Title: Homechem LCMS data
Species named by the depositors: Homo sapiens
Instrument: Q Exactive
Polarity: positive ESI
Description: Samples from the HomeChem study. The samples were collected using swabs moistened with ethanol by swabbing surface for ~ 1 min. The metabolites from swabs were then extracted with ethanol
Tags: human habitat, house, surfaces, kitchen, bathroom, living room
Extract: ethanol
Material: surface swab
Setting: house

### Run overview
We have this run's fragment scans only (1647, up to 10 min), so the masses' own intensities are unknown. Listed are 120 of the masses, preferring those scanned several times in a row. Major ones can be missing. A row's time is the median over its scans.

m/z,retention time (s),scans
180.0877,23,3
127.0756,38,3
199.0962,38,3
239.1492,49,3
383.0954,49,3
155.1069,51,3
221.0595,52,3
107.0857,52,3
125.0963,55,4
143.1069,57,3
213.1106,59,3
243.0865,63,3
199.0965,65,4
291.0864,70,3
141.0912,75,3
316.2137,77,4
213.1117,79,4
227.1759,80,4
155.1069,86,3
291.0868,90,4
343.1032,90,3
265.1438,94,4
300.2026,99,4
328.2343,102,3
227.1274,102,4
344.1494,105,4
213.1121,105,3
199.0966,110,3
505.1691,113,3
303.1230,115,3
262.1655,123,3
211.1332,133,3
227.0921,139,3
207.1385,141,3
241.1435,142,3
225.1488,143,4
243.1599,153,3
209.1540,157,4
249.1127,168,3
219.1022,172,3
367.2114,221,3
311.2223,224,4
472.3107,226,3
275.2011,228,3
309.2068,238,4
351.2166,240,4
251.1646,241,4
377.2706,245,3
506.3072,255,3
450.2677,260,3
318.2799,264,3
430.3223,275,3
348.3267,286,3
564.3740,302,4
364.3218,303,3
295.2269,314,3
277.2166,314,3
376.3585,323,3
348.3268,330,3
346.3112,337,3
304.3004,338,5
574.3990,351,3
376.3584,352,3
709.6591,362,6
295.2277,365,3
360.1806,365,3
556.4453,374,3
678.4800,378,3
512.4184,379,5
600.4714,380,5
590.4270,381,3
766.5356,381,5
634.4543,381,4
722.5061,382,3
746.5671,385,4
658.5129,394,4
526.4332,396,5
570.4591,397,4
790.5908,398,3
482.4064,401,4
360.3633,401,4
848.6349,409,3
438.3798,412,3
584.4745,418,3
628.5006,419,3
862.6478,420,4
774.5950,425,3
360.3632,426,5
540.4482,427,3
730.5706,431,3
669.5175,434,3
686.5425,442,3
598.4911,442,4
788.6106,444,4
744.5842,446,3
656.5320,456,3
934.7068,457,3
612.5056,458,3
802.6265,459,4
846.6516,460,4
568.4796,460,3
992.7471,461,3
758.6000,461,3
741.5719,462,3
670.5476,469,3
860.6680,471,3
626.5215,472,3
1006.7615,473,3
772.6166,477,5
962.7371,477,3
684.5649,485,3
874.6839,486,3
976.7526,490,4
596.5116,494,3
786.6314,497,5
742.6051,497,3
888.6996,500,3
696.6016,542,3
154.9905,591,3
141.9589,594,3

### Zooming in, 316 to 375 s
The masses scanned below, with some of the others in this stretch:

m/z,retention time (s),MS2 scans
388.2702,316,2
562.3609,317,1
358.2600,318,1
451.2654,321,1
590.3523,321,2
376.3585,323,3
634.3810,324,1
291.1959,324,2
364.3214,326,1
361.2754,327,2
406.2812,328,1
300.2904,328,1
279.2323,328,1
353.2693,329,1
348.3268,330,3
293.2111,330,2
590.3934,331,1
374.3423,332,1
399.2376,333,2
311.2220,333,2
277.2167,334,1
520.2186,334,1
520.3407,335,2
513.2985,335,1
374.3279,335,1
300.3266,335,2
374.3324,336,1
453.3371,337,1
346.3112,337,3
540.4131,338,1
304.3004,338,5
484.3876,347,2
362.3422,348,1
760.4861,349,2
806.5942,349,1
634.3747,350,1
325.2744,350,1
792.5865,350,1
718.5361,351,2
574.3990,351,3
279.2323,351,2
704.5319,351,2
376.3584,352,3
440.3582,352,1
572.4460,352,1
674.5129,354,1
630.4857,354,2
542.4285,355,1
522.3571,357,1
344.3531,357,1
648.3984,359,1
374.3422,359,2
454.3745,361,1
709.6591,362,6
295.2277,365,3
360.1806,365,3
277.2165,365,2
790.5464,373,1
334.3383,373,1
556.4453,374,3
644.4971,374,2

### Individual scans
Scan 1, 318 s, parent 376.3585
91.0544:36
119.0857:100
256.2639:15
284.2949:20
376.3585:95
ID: The ion is C25H46NO+. Likely class: Benzene and substituted derivatives.
Fragment ions:
- 91.0544 = C7H7+
- 119.0857 = C9H11+
- 256.2639 = C16H34NO+
- 284.2949 = C18H38NO+ loss of C7H8
- 376.3585 = precursor

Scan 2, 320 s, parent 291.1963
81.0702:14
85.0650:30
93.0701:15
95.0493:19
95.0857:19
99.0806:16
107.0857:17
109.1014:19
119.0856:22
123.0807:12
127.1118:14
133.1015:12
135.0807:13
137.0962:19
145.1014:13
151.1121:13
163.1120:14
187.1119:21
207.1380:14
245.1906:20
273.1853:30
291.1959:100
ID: The ion is C18H27O3+.
Fragment ions:
- 81.0702 = C6H9+
- 85.0650 = C5H9O+
- 93.0701 = C7H9+
- 95.0493 = C6H7O+
- 95.0857 = C7H11+
- 99.0806 = C6H11O+
- 107.0857 = C8H11+
- 109.1014 = C8H13+
- 119.0856 = C9H11+
- 123.0807 = C8H11O+
- 127.1118 = C8H15O+
- 133.1015 = C10H13+
- 135.0807 = C9H11O+
- 137.0962 = C9H13O+
- 145.1014 = C11H13+
- 151.1121 = C10H15O+
- 163.1120 = C11H15O+
- 187.1119 = C13H15O+
- 207.1380 = C13H19O2+ loss of C5H8O
- 245.1906 = C17H25O+ loss of CH2O2
- 273.1853 = C18H25O2+ loss of H2O
- 291.1959 = precursor

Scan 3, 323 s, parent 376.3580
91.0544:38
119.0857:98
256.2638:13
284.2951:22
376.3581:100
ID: The ion is C25H46NO+. Likely class: Benzene and substituted derivatives.
Fragment ions:
- 91.0544 = C7H7+
- 119.0857 = C9H11+
- 256.2638 = C16H34NO+
- 284.2951 = C18H38NO+ loss of C7H8
- 376.3581 = precursor

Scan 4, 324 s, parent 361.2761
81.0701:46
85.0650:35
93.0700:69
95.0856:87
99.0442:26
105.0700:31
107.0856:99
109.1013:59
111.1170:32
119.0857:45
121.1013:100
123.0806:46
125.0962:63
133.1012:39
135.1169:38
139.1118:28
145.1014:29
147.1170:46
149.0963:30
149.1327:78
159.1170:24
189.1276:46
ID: The ion is C23H37O3+.
Fragment ions:
- 81.0701 = C6H9+
- 85.0650 = C5H9O+
- 93.0700 = C7H9+
- 95.0856 = C7H11+
- 99.0442 = C5H7O2+
- 105.0700 = C8H9+
- 107.0856 = C8H11+
- 109.1013 = C8H13+
- 111.1170 = C8H15+
- 119.0857 = C9H11+
- 121.1013 = C9H13+
- 123.0806 = C8H11O+
- 125.0962 = C8H13O+
- 133.1012 = C10H13+
- 135.1169 = C10H15+
- 139.1118 = C9H15O+
- 145.1014 = C11H13+
- 147.1170 = C11H15+
- 149.0963 = C10H13O+
- 149.1327 = C11H17+
- 159.1170 = C12H15+
- 189.1276 = C13H17O+

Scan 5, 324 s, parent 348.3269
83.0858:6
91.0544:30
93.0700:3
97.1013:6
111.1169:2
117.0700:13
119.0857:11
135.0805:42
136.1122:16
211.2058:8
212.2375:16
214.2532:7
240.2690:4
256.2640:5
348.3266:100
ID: The ion is C23H42NO+. Likely class: Benzene and substituted derivatives.
Fragment ions:
- 83.0858 = C6H11+
- 91.0544 = C7H7+
- 93.0700 = C7H9+
- 97.1013 = C7H13+
- 111.1169 = C8H15+
- 117.0700 = C9H9+
- 119.0857 = C9H11+
- 135.0805 = C9H11O+
- 136.1122 = C9H14N+
- 211.2058 = C14H27O+
- 212.2375 = C14H30N+
- 214.2532 = C14H32N+
- 240.2690 = C16H34N+
- 256.2640 = C16H34NO+ loss of C7H8
- 348.3266 = precursor

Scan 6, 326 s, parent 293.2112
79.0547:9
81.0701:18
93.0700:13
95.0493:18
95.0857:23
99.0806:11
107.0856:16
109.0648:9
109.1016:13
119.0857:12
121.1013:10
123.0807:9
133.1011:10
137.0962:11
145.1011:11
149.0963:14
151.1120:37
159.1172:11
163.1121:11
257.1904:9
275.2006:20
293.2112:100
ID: The ion is C18H29O3+.
Fragment ions:
- 79.0547 = C6H7+
- 81.0701 = C6H9+
- 93.0700 = C7H9+
- 95.0493 = C6H7O+
- 95.0857 = C7H11+
- 99.0806 = C6H11O+
- 107.0856 = C8H11+
- 109.0648 = C7H9O+
- 109.1016 = C8H13+
- 119.0857 = C9H11+
- 121.1013 = C9H13+
- 123.0807 = C8H11O+
- 133.1011 = C10H13+
- 137.0962 = C9H13O+
- 145.1011 = C11H13+
- 149.0963 = C10H13O+
- 151.1120 = C10H15O+
- 159.1172 = C12H15+
- 163.1121 = C11H15O+
- 257.1904 = C18H25O+ loss of 2 H2O
- 275.2006 = C18H27O2+ loss of H2O
- 293.2112 = precursor

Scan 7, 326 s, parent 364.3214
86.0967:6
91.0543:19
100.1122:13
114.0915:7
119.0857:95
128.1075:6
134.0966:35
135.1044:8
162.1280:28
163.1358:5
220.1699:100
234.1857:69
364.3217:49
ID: The ion is C23H42NO2+.
Fragment ions:
- 86.0967 = C5H12N+
- 91.0543 = C7H7+
- 100.1122 = C6H14N+
- 114.0915 = C6H12NO+
- 119.0857 = C9H11+
- 128.1075 = C7H14NO+
- 134.0966 = C9H12N+
- 162.1280 = C11H16N+
- 220.1699 = C14H22NO+
- 234.1857 = C15H24NO+
- 364.3217 = precursor

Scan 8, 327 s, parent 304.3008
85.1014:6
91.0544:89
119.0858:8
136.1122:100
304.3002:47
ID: The ion is C21H38N+. Likely class: Benzene and substituted derivatives.
Fragment ions:
- 85.1014 = C6H13+
- 91.0544 = C7H7+
- 119.0858 = C9H11+
- 136.1122 = C9H14N+
- 304.3002 = precursor

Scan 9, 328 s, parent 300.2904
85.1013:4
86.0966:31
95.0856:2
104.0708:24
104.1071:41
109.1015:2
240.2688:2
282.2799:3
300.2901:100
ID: Ion C18H38NO2+, likely [M+H]+ of C18H37NO2; structure open.
Fragment ions:
- 85.1013 = C6H13+
- 86.0966 = C5H12N+
- 95.0856 = C7H11+
- 104.0708 = C4H10NO2+
- 104.1071 = C5H14NO+
- 109.1015 = C8H13+
- 240.2688 = C16H34N+ loss of C2H4O2
- 282.2799 = C18H36NO+ loss of H2O
- 300.2901 = precursor

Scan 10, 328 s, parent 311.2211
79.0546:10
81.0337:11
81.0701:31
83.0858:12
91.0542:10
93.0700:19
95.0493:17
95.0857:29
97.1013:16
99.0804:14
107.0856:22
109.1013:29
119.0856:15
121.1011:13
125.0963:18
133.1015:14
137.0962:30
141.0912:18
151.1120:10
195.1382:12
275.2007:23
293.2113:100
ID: The ion is C18H31O4+. Likely class: Fatty Acyls.
Fragment ions:
- 79.0546 = C6H7+
- 81.0337 = C5H5O+
- 81.0701 = C6H9+
- 83.0858 = C6H11+
- 91.0542 = C7H7+
- 93.0700 = C7H9+
- 95.0493 = C6H7O+
- 95.0857 = C7H11+
- 97.1013 = C7H13+
- 99.0804 = C6H11O+
- 107.0856 = C8H11+
- 109.1013 = C8H13+
- 119.0856 = C9H11+
- 121.1011 = C9H13+
- 125.0963 = C8H13O+
- 133.1015 = C10H13+
- 137.0962 = C9H13O+
- 141.0912 = C8H13O2+
- 151.1120 = C10H15O+
- 195.1382 = C12H19O2+
- 275.2007 = C18H27O2+ loss of 2 H2O
- 293.2113 = C18H29O3+ loss of H2O

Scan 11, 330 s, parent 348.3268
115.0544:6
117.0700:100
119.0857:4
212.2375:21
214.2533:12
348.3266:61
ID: The ion is C23H42NO+.
Fragment ions:
- 115.0544 = C9H7+
- 117.0700 = C9H9+
- 119.0857 = C9H11+
- 212.2375 = C14H30N+
- 214.2533 = C14H32N+
- 348.3266 = precursor

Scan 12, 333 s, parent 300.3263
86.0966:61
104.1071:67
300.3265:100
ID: The ion is C19H42NO+. Likely class: Organonitrogen compounds.
Fragment ions:
- 86.0966 = C5H12N+
- 104.1071 = C5H14NO+
- 300.3265 = precursor

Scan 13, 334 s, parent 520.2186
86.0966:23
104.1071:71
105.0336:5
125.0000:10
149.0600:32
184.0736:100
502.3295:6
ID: Tentative formulas, best first: C26H34NO10+ 0.90. Under C26H34NO10+: assigned product ions: 149.0600 C9H9O2+, 105.0336 C7H5O+.

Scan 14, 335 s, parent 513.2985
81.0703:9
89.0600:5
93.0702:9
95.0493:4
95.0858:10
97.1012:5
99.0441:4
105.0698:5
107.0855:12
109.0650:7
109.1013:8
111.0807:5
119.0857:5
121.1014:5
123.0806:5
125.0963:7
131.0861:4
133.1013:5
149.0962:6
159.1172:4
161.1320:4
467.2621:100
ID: By mass alone: 149.0962 C10H13O+, 133.1013 C10H13+, 125.0963 C8H13O+, 123.0806 C8H11O+, 121.1014 C9H13+, 119.0857 C9H11+, 109.1013 C8H13+, 109.0650 C7H9O+, 107.0855 C8H11+, 105.0698 C8H9+, 95.0858 C7H11+, 93.0702 C7H9+, 81.0703 C6H9+.

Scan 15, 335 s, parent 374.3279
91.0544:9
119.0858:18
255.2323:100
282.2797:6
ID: Tentatively bis(2-hydroxyethyl)-methyl-(2-tetradecanoyloxyethyl)azanium, CCCCCCCCCCCCCC(=O)OCC[N+](C)(CCO)CCO or a related isomer (C21H44NO4, [M]+). A better scan would help confirm this.
Fragment ions:
- 91.0544 = C7H7+
- 119.0858 = C9H11+
- 255.2323 = C16H31O2+
- 282.2797 = C18H36NO+ loss of C3H8O3

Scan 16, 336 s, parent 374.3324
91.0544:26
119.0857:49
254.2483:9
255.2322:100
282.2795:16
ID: By mass alone: 119.0857 C9H11+, 91.0544 C7H7+.

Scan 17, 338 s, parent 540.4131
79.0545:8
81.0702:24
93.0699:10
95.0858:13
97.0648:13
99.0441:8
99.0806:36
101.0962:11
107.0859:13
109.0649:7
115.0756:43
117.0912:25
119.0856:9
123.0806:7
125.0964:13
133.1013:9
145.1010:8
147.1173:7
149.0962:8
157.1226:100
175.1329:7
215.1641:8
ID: Ion C27H58NO9+, likely [M+NH4]+ of C27H54O9; structure open. Likely class: Organooxygen compounds.
Structure candidates for C27H54O9 [M+NH4]+, most likely first:
- 0.20 C=CCOCC(C)OCC(C)OCC(C)OCC(C)OCC(C)OCC(C)OCC(C)OCC(C)O (in silico)
- 0.80 other
Fragment ions:
- 79.0545 = C6H7+
- 81.0702 = C6H9+
- 93.0699 = C7H9+
- 95.0858 = C7H11+
- 97.0648 = C6H9O+
- 99.0441 = C5H7O2+
- 99.0806 = C6H11O+
- 101.0962 = C6H13O+
- 107.0859 = C8H11+
- 109.0649 = C7H9O+
- 115.0756 = C6H11O2+
- 117.0912 = C6H13O2+
- 119.0856 = C9H11+
- 123.0806 = C8H11O+
- 125.0964 = C8H13O+
- 133.1013 = C10H13+
- 145.1010 = C11H13+
- 147.1173 = C11H15+
- 149.0962 = C10H13O+
- 157.1226 = C9H17O2+
- 175.1329 = C9H19O3+
- 215.1641 = C12H23O3+

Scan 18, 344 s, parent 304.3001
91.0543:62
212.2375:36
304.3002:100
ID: [M]+ of C21H38N: Benzododecinium, CCCCCCCCCCCC[N+](C)(C)Cc1ccccc1, or an isomer much like it. Likely class: Benzene and substituted derivatives.
Fragment ions:
- 91.0543 = C7H7+
- 212.2375 = C14H30N+ loss of C7H8
- 304.3002 = precursor

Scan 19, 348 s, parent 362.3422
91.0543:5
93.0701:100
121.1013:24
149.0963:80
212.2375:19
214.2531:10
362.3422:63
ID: The ion is C24H44NO+.
Fragment ions:
- 91.0543 = C7H7+
- 93.0701 = C7H9+
- 121.1013 = C9H13+
- 149.0963 = C10H13O+
- 212.2375 = C14H30N+
- 214.2531 = C14H32N+
- 362.3422 = precursor

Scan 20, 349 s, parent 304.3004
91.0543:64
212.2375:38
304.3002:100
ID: [M]+ of C21H38N: Benzododecinium, CCCCCCCCCCCC[N+](C)(C)Cc1ccccc1, or an isomer much like it. Likely class: Benzene and substituted derivatives.
Fragment ions:
- 91.0543 = C7H7+
- 212.2375 = C14H30N+ loss of C7H8
- 304.3002 = precursor

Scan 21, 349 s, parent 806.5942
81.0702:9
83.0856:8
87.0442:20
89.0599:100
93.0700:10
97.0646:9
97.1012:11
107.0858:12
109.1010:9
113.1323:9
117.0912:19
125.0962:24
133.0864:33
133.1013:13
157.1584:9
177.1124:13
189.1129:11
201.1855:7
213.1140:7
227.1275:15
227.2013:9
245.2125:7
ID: By mass alone: 133.1013 C10H13+, 133.0864 C6H13O3+, 125.0962 C8H13O+, 117.0912 C6H13O2+, 113.1323 C8H17+, 109.1010 C8H13+, 107.0858 C8H11+, 97.1012 C7H13+, 97.0646 C6H9O+, 93.0700 C7H9+, 89.0599 C4H9O2+, 87.0442 C4H7O2+, 83.0856 C6H11+, 81.0702 C6H9+.

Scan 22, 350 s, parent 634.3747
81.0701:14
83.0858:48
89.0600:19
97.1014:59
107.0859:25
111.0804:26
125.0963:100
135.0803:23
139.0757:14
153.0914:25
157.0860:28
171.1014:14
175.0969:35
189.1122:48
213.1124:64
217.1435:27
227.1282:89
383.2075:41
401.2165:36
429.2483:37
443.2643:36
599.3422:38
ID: By mass alone: 157.0860 C8H13O3+, 153.0914 C9H13O2+, 139.0757 C8H11O2+, 135.0803 C9H11O+, 125.0963 C8H13O+, 111.0804 C7H11O+, 107.0859 C8H11+, 97.1014 C7H13+, 89.0600 C4H9O2+, 83.0858 C6H11+, 81.0701 C6H9+.

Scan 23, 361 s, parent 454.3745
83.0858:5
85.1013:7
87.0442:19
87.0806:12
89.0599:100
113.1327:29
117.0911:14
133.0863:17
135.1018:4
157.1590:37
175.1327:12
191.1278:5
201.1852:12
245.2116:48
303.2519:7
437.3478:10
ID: Ion C23H52NO7+, likely [M+NH4]+ of C23H48O7; structure open. Likely class: Organooxygen compounds.
Fragment ions:
- 83.0858 = C6H11+
- 85.1013 = C6H13+
- 87.0442 = C4H7O2+
- 87.0806 = C5H11O+
- 89.0599 = C4H9O2+
- 113.1327 = C8H17+
- 117.0911 = C6H13O2+
- 133.0863 = C6H13O3+
- 135.1018 = C6H15O3+
- 157.1590 = C10H21O+
- 175.1327 = C9H19O3+
- 191.1278 = C9H19O4+
- 201.1852 = C12H25O2+
- 245.2116 = C14H29O3+
- 437.3478 = C23H49O7+ loss of NH3

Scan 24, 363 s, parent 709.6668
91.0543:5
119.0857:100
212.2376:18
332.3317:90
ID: Tentative formulas, best first: C44H89N2O2S+ 0.18. By mass alone: 119.0857 C9H11+, 91.0543 C7H7+.

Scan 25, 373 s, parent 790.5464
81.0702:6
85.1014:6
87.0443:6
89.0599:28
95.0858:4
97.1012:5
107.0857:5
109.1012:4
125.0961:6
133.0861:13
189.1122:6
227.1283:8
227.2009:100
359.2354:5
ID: By mass alone: 133.0861 C6H13O3+, 125.0961 C8H13O+, 97.1012 C7H13+, 89.0599 C4H9O2+, 87.0443 C4H7O2+, 85.1014 C6H13+, 81.0702 C6H9+.

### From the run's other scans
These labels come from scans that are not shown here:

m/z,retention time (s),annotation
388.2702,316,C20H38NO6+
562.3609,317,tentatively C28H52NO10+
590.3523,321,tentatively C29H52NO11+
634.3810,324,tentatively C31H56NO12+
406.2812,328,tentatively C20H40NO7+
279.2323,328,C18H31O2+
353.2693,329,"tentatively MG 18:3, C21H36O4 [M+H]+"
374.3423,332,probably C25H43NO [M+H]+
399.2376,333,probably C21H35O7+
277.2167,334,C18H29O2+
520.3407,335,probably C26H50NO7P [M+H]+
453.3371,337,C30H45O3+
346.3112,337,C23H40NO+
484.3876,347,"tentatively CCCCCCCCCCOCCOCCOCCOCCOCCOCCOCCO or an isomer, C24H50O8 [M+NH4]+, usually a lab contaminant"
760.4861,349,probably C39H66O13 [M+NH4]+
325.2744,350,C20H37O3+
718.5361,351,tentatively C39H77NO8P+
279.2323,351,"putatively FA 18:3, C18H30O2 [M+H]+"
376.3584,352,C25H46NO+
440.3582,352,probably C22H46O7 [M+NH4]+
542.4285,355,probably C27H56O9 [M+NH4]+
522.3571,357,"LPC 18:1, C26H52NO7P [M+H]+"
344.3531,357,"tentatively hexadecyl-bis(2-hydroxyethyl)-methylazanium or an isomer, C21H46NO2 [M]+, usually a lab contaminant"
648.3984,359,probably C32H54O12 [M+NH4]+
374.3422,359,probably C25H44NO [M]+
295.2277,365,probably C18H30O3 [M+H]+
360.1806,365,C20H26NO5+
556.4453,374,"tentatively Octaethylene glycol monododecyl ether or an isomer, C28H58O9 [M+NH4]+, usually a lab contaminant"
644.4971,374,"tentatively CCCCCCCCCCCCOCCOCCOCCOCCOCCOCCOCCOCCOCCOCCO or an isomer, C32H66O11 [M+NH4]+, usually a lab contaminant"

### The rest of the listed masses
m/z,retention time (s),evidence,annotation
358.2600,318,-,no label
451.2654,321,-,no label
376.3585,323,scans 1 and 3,C25H46NO+
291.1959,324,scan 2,C18H27O3+
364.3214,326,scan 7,C23H42NO2+
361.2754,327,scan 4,C23H37O3+
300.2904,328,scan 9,probably C18H37NO2 [M+H]+
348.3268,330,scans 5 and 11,C23H42NO+
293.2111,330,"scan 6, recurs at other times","C18H29O3+ (perhaps background, or a peak's tail)"
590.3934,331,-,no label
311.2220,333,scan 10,C18H31O4+
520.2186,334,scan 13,no label
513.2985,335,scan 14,no label
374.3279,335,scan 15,"tentatively bis(2-hydroxyethyl)-methyl-(2-tetradecanoyloxyethyl)azanium or an isomer, C21H44NO4 [M]+, usually a lab contaminant"
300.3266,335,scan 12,C19H42NO+
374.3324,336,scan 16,no label
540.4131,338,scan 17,probably C27H54O9 [M+NH4]+
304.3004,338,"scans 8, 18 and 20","Benzododecinium or an isomer, C21H38N [M]+, usually a lab contaminant"
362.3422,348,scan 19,C24H44NO+
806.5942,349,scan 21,no label
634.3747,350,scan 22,no label
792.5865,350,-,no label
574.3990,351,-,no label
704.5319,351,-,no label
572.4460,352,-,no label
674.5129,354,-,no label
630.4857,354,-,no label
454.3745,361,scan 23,probably C23H48O7 [M+NH4]+
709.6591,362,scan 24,no label
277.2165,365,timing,probably [M+H-H2O]+ of the molecule that gives 295.2277 (C18H30O3)
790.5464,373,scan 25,no label
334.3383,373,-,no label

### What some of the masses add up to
- At 365 s, 2 masses probably come from one molecule, C18H30O3: 295.2277 [M+H]+ and 277.2165 [M+H-H2O]+.